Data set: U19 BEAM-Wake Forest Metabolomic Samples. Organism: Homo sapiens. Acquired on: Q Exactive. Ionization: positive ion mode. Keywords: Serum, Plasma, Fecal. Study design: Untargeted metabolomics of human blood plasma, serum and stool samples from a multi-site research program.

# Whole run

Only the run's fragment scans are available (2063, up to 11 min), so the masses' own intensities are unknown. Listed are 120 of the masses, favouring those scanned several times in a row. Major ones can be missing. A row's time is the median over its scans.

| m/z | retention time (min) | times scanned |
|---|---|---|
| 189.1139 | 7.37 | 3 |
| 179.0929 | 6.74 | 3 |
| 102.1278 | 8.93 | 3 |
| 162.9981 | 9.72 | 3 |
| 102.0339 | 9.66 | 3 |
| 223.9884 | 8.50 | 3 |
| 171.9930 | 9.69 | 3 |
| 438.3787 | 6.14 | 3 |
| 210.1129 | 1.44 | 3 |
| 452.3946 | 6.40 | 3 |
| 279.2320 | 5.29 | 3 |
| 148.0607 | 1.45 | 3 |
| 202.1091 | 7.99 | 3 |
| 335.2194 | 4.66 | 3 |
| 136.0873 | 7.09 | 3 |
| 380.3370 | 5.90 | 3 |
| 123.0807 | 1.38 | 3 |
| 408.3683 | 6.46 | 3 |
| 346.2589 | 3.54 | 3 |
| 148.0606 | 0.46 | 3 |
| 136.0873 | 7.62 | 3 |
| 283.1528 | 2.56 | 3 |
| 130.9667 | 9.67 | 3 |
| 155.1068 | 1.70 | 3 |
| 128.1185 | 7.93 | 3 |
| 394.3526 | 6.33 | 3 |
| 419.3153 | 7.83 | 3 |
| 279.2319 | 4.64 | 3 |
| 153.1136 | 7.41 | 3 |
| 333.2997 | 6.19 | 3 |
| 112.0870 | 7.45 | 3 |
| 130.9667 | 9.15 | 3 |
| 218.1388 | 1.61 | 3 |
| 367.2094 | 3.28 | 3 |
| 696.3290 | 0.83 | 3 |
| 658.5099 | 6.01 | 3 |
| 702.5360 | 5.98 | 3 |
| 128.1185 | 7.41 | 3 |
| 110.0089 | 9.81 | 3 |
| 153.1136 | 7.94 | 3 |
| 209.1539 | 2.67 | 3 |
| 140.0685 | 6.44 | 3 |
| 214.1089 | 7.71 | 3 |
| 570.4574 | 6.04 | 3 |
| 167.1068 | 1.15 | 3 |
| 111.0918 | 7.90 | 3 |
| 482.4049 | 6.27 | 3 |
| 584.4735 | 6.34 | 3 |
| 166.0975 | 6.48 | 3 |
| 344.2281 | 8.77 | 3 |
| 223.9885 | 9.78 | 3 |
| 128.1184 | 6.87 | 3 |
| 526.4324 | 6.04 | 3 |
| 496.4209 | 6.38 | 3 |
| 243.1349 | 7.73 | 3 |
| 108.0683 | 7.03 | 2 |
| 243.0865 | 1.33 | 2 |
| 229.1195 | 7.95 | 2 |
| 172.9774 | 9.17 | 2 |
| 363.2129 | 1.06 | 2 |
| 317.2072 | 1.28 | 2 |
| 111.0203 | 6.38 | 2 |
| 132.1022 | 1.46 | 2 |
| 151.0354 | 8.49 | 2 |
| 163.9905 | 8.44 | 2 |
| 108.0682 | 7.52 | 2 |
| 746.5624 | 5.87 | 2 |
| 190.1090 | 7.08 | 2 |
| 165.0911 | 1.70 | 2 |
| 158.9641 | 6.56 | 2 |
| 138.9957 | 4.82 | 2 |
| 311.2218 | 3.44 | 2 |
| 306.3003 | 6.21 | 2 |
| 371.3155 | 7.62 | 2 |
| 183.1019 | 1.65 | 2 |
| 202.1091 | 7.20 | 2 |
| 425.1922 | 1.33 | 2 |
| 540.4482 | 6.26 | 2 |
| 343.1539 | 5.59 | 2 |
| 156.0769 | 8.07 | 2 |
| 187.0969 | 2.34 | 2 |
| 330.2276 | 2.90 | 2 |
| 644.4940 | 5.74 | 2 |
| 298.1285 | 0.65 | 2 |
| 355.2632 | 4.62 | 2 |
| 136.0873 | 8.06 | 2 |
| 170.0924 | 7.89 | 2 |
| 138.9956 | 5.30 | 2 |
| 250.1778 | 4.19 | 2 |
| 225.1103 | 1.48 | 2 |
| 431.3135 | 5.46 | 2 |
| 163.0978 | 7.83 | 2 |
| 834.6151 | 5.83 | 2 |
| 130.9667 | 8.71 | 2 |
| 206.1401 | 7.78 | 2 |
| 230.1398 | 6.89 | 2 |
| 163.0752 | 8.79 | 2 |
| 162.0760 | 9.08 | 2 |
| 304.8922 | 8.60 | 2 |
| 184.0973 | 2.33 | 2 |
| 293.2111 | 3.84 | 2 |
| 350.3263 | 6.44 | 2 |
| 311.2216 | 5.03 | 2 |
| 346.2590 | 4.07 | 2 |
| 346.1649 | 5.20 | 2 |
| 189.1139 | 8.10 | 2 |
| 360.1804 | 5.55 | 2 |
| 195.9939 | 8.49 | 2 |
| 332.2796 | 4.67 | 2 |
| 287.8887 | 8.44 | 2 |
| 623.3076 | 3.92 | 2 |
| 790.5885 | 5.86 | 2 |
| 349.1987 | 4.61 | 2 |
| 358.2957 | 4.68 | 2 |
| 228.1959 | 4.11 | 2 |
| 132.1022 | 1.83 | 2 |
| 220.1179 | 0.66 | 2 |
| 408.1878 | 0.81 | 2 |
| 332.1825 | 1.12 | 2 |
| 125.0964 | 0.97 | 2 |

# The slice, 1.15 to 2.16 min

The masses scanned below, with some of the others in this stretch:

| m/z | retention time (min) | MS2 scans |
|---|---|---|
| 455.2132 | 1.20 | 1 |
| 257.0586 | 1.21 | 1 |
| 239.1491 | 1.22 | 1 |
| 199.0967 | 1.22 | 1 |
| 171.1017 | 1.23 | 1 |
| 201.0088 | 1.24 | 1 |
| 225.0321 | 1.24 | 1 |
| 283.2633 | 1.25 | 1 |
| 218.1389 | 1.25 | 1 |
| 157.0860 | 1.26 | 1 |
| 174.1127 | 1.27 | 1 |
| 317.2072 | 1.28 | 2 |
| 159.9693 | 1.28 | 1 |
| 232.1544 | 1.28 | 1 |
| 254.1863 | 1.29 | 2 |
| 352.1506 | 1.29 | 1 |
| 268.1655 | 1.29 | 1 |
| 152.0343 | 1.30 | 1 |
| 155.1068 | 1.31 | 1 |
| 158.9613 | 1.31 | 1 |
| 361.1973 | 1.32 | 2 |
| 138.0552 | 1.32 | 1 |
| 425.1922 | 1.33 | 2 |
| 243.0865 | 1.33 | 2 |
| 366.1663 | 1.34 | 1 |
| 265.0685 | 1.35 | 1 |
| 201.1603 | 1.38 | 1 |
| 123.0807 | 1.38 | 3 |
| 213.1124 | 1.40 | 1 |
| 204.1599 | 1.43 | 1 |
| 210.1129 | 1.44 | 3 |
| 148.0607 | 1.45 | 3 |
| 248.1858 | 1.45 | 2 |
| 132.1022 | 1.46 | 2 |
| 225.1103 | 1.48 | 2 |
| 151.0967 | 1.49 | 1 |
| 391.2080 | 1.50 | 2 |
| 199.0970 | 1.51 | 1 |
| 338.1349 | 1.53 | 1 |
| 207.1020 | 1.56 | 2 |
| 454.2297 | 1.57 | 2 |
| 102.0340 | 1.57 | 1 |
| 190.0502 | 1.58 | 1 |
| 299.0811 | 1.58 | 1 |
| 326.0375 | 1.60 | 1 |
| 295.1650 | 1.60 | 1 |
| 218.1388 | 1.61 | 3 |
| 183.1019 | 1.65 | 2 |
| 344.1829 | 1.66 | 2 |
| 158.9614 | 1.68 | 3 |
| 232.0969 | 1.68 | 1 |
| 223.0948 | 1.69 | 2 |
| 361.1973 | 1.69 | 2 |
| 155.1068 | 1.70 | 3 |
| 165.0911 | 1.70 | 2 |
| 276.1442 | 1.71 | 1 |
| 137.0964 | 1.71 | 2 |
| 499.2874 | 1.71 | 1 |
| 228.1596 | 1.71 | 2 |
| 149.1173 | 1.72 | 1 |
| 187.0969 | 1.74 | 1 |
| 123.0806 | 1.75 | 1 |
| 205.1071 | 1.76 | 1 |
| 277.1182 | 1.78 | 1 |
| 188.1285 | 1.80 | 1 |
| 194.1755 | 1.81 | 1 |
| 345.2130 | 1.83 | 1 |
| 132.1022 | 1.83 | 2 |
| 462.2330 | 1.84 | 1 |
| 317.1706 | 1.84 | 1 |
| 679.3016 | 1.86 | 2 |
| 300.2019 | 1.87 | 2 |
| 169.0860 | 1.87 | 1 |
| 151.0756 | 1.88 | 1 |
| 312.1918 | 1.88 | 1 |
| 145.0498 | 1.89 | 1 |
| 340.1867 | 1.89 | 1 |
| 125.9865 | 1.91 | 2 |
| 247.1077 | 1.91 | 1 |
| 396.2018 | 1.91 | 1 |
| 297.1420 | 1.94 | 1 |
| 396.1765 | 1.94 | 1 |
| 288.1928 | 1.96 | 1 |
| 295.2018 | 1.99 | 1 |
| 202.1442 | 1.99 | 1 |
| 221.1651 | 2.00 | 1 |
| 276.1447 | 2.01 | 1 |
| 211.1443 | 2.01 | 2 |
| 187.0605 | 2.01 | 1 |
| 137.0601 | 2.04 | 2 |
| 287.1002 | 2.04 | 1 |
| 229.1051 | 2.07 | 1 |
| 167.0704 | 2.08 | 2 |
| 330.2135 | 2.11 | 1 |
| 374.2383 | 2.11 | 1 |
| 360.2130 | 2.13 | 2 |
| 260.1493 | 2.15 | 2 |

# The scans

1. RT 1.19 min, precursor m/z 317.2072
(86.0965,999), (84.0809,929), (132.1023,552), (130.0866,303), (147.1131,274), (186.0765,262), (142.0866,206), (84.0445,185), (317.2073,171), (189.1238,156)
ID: Fragments: 86.0965 C5H12N+, 84.0809 C5H10N+. Likely formula C15H28N2O5 ([M+H]+, ion C15H29N2O5+). Likely class: Carboxylic acids and derivatives.
Structure candidates for C15H28N2O5 [M+H]+, most likely first:
  9-[[(5S)-5-amino-5-carboxypentyl]amino]-9-oxononanoic acid, NC(CCCCNC(=O)CCCCCCCC(=O)O)C(=O)O, p=0.13
  9-[[(1S)-5-amino-1-carboxypentyl]amino]-9-oxononanoic acid, NCCCCC(NC(=O)CCCCCCCC(=O)O)C(=O)O (in silico), p=0.04
  not listed, p=0.83

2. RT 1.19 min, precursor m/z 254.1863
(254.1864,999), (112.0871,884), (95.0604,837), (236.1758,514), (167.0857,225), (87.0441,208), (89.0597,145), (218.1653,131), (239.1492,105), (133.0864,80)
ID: Assigned ions: 236.1758 C13H22N3O+, 218.1653 C13H20N3+, 112.0871 C5H10N3+, 95.0604 C5H7N2+, 87.0441 C4H7O2+. Likely formula C13H23N3O2 ([M+H]+, ion C13H24N3O2+). Likely class: Fatty Acyls.

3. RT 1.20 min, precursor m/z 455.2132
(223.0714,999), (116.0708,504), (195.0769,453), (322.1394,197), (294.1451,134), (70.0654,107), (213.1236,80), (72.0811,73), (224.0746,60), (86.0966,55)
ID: Small ions: 116.0708 C5H10NO2+, 86.0966 C5H12N+, 72.0811 C4H10N+, 70.0654 C4H8N+. Formula candidates: C20H31N4O8+, score 0.16.

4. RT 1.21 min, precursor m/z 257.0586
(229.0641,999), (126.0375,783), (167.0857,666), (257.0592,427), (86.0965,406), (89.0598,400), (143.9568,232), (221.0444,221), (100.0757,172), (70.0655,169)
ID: Precursor loses CO to 229.0641. Small ions: 100.0757 C5H10NO+, 89.0598 C4H9O2+, 70.0655 C4H8N+.

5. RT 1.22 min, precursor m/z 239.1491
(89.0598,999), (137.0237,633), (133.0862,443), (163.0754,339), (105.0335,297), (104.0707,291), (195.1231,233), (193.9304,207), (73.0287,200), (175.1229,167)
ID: Small ions: 133.0862 C6H13O3+, 104.0707 C4H10NO2+, 89.0598 C4H9O2+.

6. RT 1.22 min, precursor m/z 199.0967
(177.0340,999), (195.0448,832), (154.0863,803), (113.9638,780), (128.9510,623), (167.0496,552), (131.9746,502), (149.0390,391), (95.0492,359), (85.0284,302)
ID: Small ions: 154.0863 C8H12NO2+, 95.0492 C6H7O+, 85.0284 C4H5O2+.

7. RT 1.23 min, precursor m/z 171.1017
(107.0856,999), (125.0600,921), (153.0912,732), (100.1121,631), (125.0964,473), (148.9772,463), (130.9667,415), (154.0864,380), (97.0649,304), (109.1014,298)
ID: Precursor loses H2O to 153.0912, CH2O2 to 125.0964, C2H6O to 125.0600, CH2O2 + H2O to 107.0856. Small ions: 153.0912 C9H13O2+, 125.0964 C8H13O+, 125.0600 C7H9O2+, 107.0856 C8H11+, 97.0649 C6H9O+.

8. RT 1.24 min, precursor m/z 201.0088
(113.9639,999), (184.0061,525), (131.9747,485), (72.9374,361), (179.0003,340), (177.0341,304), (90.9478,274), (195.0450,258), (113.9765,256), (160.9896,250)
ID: Probably not a sample metabolite as such: iron adduct ion, FeC7H10N2Na+.

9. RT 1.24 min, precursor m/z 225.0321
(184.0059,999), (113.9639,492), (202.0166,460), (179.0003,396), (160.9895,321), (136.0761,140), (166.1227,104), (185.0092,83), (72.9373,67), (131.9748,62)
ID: Probably not a sample metabolite as such: iron adduct ion, FeC8H13N2O2+.

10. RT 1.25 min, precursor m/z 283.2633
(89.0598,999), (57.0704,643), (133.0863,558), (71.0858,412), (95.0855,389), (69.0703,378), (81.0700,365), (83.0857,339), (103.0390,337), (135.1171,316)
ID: Small ions: 95.0855 C7H11+, 89.0598 C4H9O2+, 71.0858 C5H11+, 69.0703 C5H9+, 57.0704 C4H9+.

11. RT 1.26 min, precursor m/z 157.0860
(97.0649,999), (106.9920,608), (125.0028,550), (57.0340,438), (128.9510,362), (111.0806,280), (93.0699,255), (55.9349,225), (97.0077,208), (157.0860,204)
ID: Precursor loses CH2O2 to 111.0806, C2H4O2 to 97.0649, CH2O2 + H2O to 93.0699. Likely formula C8H12O3 ([M+H]+, ion C8H13O3+).

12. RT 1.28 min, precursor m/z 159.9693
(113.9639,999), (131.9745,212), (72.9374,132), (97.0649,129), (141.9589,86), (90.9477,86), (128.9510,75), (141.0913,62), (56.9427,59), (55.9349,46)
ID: Reads as inorganic or metal-containing ion.

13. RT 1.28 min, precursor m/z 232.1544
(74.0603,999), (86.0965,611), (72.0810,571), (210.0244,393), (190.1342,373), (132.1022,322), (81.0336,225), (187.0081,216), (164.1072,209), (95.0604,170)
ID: Precursor loses C6H10O4 to 86.0965. Composition C11H22NO4+; not identified further. Likely class: Carboxylic acids and derivatives. This scan alone may not settle the call.

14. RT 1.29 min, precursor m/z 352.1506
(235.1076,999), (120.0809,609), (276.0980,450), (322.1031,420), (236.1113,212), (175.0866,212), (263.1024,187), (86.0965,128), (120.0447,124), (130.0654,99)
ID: Tentatively Asp-Phe-Ala, CC(NC(=O)C(Cc1ccccc1)NC(=O)C(N)CC(=O)O)C(=O)O or a related isomer (C16H21N3O6, [M+H]+). Likely class: Polypeptides.

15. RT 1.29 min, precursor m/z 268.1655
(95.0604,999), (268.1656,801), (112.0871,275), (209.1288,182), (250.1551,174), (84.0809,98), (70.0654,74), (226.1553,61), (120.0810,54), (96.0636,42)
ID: Likely formula C13H21N3O3 ([M+H]+, ion C13H22N3O3+). Likely class: Fatty Acyls.
Structure candidates for C13H21N3O3 [M+H]+, most likely first:
  O=C(O)CCCCCCC(=O)NCCc1cnc[nH]1 (in silico), p=0.18
  not listed, p=0.82

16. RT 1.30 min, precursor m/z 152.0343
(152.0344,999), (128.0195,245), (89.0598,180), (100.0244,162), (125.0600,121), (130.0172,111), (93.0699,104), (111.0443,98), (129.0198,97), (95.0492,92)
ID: Small ions: 89.0598 C4H9O2+.

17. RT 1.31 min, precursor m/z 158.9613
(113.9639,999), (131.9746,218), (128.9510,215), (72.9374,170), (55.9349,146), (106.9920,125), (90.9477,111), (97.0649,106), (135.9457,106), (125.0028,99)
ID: Reads as salt cluster ion.

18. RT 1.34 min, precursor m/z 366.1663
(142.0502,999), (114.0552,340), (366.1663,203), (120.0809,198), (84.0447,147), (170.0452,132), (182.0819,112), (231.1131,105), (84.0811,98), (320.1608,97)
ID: Likely formula C17H23N3O6 ([M+H]+, ion C17H24N3O6+). This scan alone may not settle the call.

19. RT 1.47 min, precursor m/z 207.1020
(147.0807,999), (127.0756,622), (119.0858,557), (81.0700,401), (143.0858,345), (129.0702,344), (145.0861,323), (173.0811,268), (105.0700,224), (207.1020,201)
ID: Composition C12H15O3+; not identified further.

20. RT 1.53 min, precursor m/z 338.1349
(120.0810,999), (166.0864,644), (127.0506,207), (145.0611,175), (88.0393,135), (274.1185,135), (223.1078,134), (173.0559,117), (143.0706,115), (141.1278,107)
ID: Precursor loses CH2O2 + H2O to 274.1185. Tentatively Asp-Gly-Phe, NC(CC(=O)O)C(=O)NCC(=O)NC(Cc1ccccc1)C(=O)O or a related isomer (C15H19N3O6, [M+H]+).

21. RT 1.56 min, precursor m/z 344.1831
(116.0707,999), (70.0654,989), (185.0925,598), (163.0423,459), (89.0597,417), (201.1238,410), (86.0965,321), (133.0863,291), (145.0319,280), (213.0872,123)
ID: Likely formula C15H25N3O6 ([M+H]+, ion C15H26N3O6+). Likely class: Carboxylic acids and derivatives.
Structure candidates for C15H25N3O6 [M+H]+, most likely first:
  Asp-Ile-Pro, CCC(C)C(NC(=O)C(N)CC(=O)O)C(=O)N1CCCC1C(=O)O, p=0.06
  Asp-Leu-Pro, CC(C)CC(NC(=O)C(N)CC(=O)O)C(=O)N1CCCC1C(=O)O, p=0.05
  not listed, p=0.89

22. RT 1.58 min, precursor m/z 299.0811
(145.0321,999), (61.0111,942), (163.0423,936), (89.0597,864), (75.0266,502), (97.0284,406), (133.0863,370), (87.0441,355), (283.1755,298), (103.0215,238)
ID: [M+H]+ of C11H14N4O4S; best candidate, uncertain: 5'-Methylthioinosine, CSCC1OC(n2cnc3c(=O)[nH]cnc32)C(O)C1O.
Structure candidates for C11H14N4O4S [M+H]+, most likely first:
  5'-Methylthioinosine, CSCC1OC(n2cnc3c(=O)[nH]cnc32)C(O)C1O, p=0.62
  CSC1OC(Cn2cnc3c(=O)[nH]cnc32)C(O)C1O, p=0.05
  not listed, p=0.33

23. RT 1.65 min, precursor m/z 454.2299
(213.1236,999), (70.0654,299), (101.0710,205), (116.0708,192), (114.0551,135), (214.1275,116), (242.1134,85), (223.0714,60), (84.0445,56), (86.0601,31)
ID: Assigned product ions: 213.1236 C10H17N2O3+, 70.0654 C4H8N+. Composition C20H32N5O7+; not identified further. Likely class: Polypeptides.

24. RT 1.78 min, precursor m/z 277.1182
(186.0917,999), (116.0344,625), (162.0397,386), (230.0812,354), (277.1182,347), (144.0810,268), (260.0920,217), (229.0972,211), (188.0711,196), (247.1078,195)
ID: Peaks explained: 260.0920 C14H14NO4+, 230.0812 C13H12NO3+, 229.0972 C13H13N2O2+, 186.0917 C12H12NO+, 144.0810 C10H10N+, 116.0344 C4H6NO3+. Composition C14H17N2O4+; not identified further.

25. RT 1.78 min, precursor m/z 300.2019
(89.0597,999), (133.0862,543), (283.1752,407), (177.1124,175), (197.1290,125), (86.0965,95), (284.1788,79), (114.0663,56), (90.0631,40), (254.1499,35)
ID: Precursor loses NH3 to 283.1752. [M+NH4]+ of C12H26O7; best candidate, uncertain: Hexaethylene glycol, OCCOCCOCCOCCOCCOCCO. Likely class: Organooxygen compounds.
Structure candidates for C12H26O7 [M+NH4]+, most likely first:
  Hexaethylene glycol, OCCOCCOCCOCCOCCOCCO, p=0.69
  not listed, p=0.31

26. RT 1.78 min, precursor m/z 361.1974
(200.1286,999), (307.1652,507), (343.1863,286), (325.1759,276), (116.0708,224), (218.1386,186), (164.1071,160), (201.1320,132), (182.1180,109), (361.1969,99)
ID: Precursor loses H2O to 343.1863, 2 H2O to 325.1759, 3 H2O to 307.1652. Likely formula C16H28N2O7 ([M+H]+, ion C16H29N2O7+). Likely class: Carboxylic acids and derivatives.

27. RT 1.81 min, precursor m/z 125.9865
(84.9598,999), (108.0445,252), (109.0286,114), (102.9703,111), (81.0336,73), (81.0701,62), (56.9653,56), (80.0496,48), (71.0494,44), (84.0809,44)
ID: Probably not a sample metabolite as such: calcium adduct ion, CaC3H4NO2+.

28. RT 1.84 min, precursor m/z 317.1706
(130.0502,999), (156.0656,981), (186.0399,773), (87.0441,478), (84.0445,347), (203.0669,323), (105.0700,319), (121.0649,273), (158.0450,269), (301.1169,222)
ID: Assigned product ions: 156.0656 C7H10NO3+, 130.0502 C5H8NO3+. Likely formula C14H24N2O6 ([M+H]+, ion C14H25N2O6+). Likely class: Carboxylic acids and derivatives.

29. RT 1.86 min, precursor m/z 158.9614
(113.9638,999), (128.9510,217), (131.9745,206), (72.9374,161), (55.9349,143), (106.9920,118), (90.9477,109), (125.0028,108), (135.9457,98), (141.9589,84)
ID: Reads as salt cluster ion.

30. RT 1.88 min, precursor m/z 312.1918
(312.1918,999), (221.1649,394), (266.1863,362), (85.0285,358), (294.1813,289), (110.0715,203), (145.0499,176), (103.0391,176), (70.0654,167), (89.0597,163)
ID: Best formula C15H25N3O4 as [M+H]+; not identified further.

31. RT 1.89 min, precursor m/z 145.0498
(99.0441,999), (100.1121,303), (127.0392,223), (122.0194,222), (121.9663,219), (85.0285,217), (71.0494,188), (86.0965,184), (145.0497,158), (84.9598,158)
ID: Precursor loses H2O to 127.0392, CH2O2 to 99.0441, C2H4O2 to 85.0285, C2H2O3 to 71.0494. Small ions: 127.0392 C6H7O3+, 99.0441 C5H7O2+, 85.0285 C4H5O2+, 71.0494 C4H7O+.

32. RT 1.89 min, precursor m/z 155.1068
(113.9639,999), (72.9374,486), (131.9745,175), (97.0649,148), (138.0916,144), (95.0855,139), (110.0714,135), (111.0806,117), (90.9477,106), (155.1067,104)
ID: Precursor loses C2H4O2 to 95.0855. Likely formula C9H14O2 ([M+H]+, ion C9H15O2+). Some main peaks are unassigned, so the spectrum may be mixed.

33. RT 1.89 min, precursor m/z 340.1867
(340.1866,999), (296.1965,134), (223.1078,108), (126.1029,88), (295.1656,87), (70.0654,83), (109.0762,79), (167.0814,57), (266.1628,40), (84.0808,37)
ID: Peaks explained: 296.1965 C15H26N3O3+, 295.1656 C15H23N2O4+, 223.1078 C11H15N2O3+, 126.1029 C6H12N3+. Ion formula probably C16H26N3O5+.

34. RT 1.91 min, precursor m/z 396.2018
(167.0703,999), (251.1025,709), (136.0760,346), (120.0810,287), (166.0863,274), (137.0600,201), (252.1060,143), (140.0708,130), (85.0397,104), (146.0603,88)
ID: Ion formula probably C20H30NO7+.

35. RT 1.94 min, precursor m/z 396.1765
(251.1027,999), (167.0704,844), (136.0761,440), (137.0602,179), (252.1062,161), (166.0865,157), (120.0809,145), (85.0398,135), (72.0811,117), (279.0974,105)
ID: Likely formula C18H25N3O7 ([M+H]+, ion C18H26N3O7+).
Structure candidates for C18H25N3O7 [M+H]+, most likely first:
  Asp-Tyr-Val, CC(C)C(NC(=O)C(Cc1ccc(O)cc1)NC(=O)C(N)CC(=O)O)C(=O)O, p=0.49
  not listed, p=0.51

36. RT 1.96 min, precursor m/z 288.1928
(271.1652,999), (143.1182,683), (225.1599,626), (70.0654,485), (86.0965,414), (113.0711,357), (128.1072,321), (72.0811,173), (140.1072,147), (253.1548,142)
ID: Likely formula C13H25N3O4 ([M+H]+, ion C13H26N3O4+).

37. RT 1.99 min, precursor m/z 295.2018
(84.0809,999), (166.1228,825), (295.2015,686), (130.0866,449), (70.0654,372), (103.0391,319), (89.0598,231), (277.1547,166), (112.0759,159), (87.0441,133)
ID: Ion formula probably C16H27N2O3+.

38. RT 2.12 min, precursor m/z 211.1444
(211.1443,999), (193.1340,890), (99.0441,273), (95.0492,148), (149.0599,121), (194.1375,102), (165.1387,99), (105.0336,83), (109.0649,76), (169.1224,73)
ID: Peaks explained: 193.1340 C11H17N2O+, 165.1387 C10H17N2+, 109.0649 C7H9O+, 105.0336 C7H5O+, 99.0441 C5H7O2+, 95.0492 C6H7O+. Composition C11H19N2O2+; not identified further.

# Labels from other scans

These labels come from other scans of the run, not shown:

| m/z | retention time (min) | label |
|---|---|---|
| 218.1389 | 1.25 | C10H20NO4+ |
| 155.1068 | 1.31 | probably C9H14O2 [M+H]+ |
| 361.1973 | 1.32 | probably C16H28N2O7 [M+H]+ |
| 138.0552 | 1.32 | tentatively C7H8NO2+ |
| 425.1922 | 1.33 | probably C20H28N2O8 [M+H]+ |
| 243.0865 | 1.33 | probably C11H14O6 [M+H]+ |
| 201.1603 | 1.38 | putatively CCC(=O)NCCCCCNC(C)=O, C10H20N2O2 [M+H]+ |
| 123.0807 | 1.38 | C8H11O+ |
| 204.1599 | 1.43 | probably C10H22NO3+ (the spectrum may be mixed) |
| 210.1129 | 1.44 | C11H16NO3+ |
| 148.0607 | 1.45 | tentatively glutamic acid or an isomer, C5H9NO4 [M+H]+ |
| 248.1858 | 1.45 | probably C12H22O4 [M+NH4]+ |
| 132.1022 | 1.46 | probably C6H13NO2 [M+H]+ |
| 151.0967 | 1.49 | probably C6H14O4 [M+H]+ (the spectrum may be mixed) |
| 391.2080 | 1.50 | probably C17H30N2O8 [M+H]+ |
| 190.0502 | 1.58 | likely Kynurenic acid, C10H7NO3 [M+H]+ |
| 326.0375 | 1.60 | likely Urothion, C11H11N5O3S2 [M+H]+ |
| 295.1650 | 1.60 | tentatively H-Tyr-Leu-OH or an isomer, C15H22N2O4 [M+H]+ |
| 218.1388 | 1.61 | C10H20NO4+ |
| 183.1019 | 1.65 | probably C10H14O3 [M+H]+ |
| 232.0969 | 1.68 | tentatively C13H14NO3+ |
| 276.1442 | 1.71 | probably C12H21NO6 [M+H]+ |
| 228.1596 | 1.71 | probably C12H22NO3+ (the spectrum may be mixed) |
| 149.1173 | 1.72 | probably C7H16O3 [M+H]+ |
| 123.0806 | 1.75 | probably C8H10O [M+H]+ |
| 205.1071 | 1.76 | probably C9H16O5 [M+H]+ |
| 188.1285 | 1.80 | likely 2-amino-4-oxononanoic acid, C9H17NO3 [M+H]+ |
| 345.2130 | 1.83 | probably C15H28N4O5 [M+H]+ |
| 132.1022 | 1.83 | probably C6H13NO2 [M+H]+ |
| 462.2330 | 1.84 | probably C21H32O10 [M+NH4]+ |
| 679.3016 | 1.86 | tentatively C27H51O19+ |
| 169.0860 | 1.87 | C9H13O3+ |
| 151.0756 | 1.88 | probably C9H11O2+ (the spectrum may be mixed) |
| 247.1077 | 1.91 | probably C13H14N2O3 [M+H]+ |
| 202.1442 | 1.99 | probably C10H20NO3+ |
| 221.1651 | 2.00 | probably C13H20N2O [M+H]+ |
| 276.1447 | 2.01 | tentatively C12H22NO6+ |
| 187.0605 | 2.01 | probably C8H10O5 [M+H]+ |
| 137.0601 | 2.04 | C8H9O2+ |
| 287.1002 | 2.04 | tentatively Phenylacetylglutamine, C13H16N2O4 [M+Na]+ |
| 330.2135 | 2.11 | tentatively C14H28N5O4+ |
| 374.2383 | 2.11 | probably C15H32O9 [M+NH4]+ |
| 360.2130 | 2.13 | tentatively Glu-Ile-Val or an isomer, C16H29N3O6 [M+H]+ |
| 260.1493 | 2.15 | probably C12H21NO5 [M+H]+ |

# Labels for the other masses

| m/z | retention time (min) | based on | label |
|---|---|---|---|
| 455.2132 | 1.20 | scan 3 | unknown |
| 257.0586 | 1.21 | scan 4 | unknown |
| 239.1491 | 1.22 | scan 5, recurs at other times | unknown (perhaps background, or a peak's tail) |
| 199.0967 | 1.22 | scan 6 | unknown |
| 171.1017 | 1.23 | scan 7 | unknown |
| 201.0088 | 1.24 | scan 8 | probably an iron adduct ion |
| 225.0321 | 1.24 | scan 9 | probably an iron adduct ion |
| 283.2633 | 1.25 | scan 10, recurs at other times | unknown (perhaps background, or a peak's tail) |
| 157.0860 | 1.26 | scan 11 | probably C8H12O3 [M+H]+ |
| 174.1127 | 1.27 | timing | probably [M+NH4]+ of the molecule that gives 157.0860 (C8H12O3) |
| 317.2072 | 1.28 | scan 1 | probably C15H28N2O5 [M+H]+ |
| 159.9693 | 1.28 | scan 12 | probably an inorganic or metal-containing ion |
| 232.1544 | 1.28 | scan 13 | probably C11H22NO4+ |
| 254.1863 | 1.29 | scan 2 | probably C13H23N3O2 [M+H]+ |
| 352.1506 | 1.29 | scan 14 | tentatively Asp-Phe-Ala or an isomer, C16H21N3O6 [M+H]+ |
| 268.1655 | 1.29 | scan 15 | probably C13H21N3O3 [M+H]+ |
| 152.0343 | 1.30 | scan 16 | unknown |
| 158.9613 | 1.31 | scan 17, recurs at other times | probably a salt cluster ion (perhaps background, or a peak's tail) |
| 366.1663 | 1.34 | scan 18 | probably C17H23N3O6 [M+H]+ |
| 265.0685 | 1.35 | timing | probably [M+Na]+ of the molecule that gives 243.0865 (C11H14O6) |
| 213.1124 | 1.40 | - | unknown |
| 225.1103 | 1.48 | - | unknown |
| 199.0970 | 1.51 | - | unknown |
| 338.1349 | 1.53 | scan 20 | tentatively Asp-Gly-Phe or an isomer, C15H19N3O6 [M+H]+ |
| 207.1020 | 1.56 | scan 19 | C12H15O3+ |
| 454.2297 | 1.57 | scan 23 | C20H32N5O7+ |
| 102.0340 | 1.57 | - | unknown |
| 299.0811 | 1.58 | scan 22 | tentatively 5'-Methylthioinosine, C11H14N4O4S [M+H]+ |
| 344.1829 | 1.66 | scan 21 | probably C15H25N3O6 [M+H]+ |
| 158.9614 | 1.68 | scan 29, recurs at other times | probably a salt cluster ion (perhaps background, or a peak's tail) |
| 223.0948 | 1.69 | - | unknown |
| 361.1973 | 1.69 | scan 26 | probably C16H28N2O7 [M+H]+ |
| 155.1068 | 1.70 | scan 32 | probably C9H14O2 [M+H]+ (the spectrum may be mixed) |
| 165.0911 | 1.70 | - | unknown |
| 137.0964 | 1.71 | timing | probably [M+H-H2O]+ of the molecule that gives 155.1068 (C9H14O2) |
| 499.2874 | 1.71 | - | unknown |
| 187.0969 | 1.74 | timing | probably [M+H-H2O]+ of the molecule that gives 205.1071 (C9H16O5) |
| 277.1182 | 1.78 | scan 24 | C14H17N2O4+ |
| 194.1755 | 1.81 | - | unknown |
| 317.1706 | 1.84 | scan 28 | probably C14H24N2O6 [M+H]+ |
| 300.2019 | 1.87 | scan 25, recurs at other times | tentatively Hexaethylene glycol, C12H26O7 [M+NH4]+, usually a lab contaminant (perhaps background, or a peak's tail) |
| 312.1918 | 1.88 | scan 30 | probably C15H25N3O4 [M+H]+ |
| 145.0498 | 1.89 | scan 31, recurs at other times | unknown (perhaps background, or a peak's tail) |
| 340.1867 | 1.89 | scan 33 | tentatively C16H26N3O5+ |
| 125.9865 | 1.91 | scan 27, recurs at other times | probably a calcium adduct ion (perhaps background, or a peak's tail) |
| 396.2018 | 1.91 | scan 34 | tentatively C20H30NO7+ |
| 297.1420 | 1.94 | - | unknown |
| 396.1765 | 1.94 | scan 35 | probably C18H25N3O7 [M+H]+ |
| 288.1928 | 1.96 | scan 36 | probably C13H25N3O4 [M+H]+ |
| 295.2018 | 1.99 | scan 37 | tentatively C16H27N2O3+ |
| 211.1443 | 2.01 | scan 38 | C11H19N2O2+ |
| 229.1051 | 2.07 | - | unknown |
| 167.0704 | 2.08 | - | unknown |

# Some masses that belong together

- At 1.26 min, 2 masses probably come from one molecule, C8H12O3: 157.0860 [M+H]+ and 174.1127 [M+NH4]+.
- At 1.33 min, 2 masses probably come from one molecule, C11H14O6: 243.0865 [M+H]+ and 265.0685 [M+Na]+.
- At 1.70 min, 2 masses probably come from one molecule, C9H14O2: 155.1068 [M+H]+ and 137.0964 [M+H-H2O]+.
- At 1.76 min, 2 masses probably come from one molecule, C9H16O5: 205.1071 [M+H]+ and 187.0969 [M+H-H2O]+.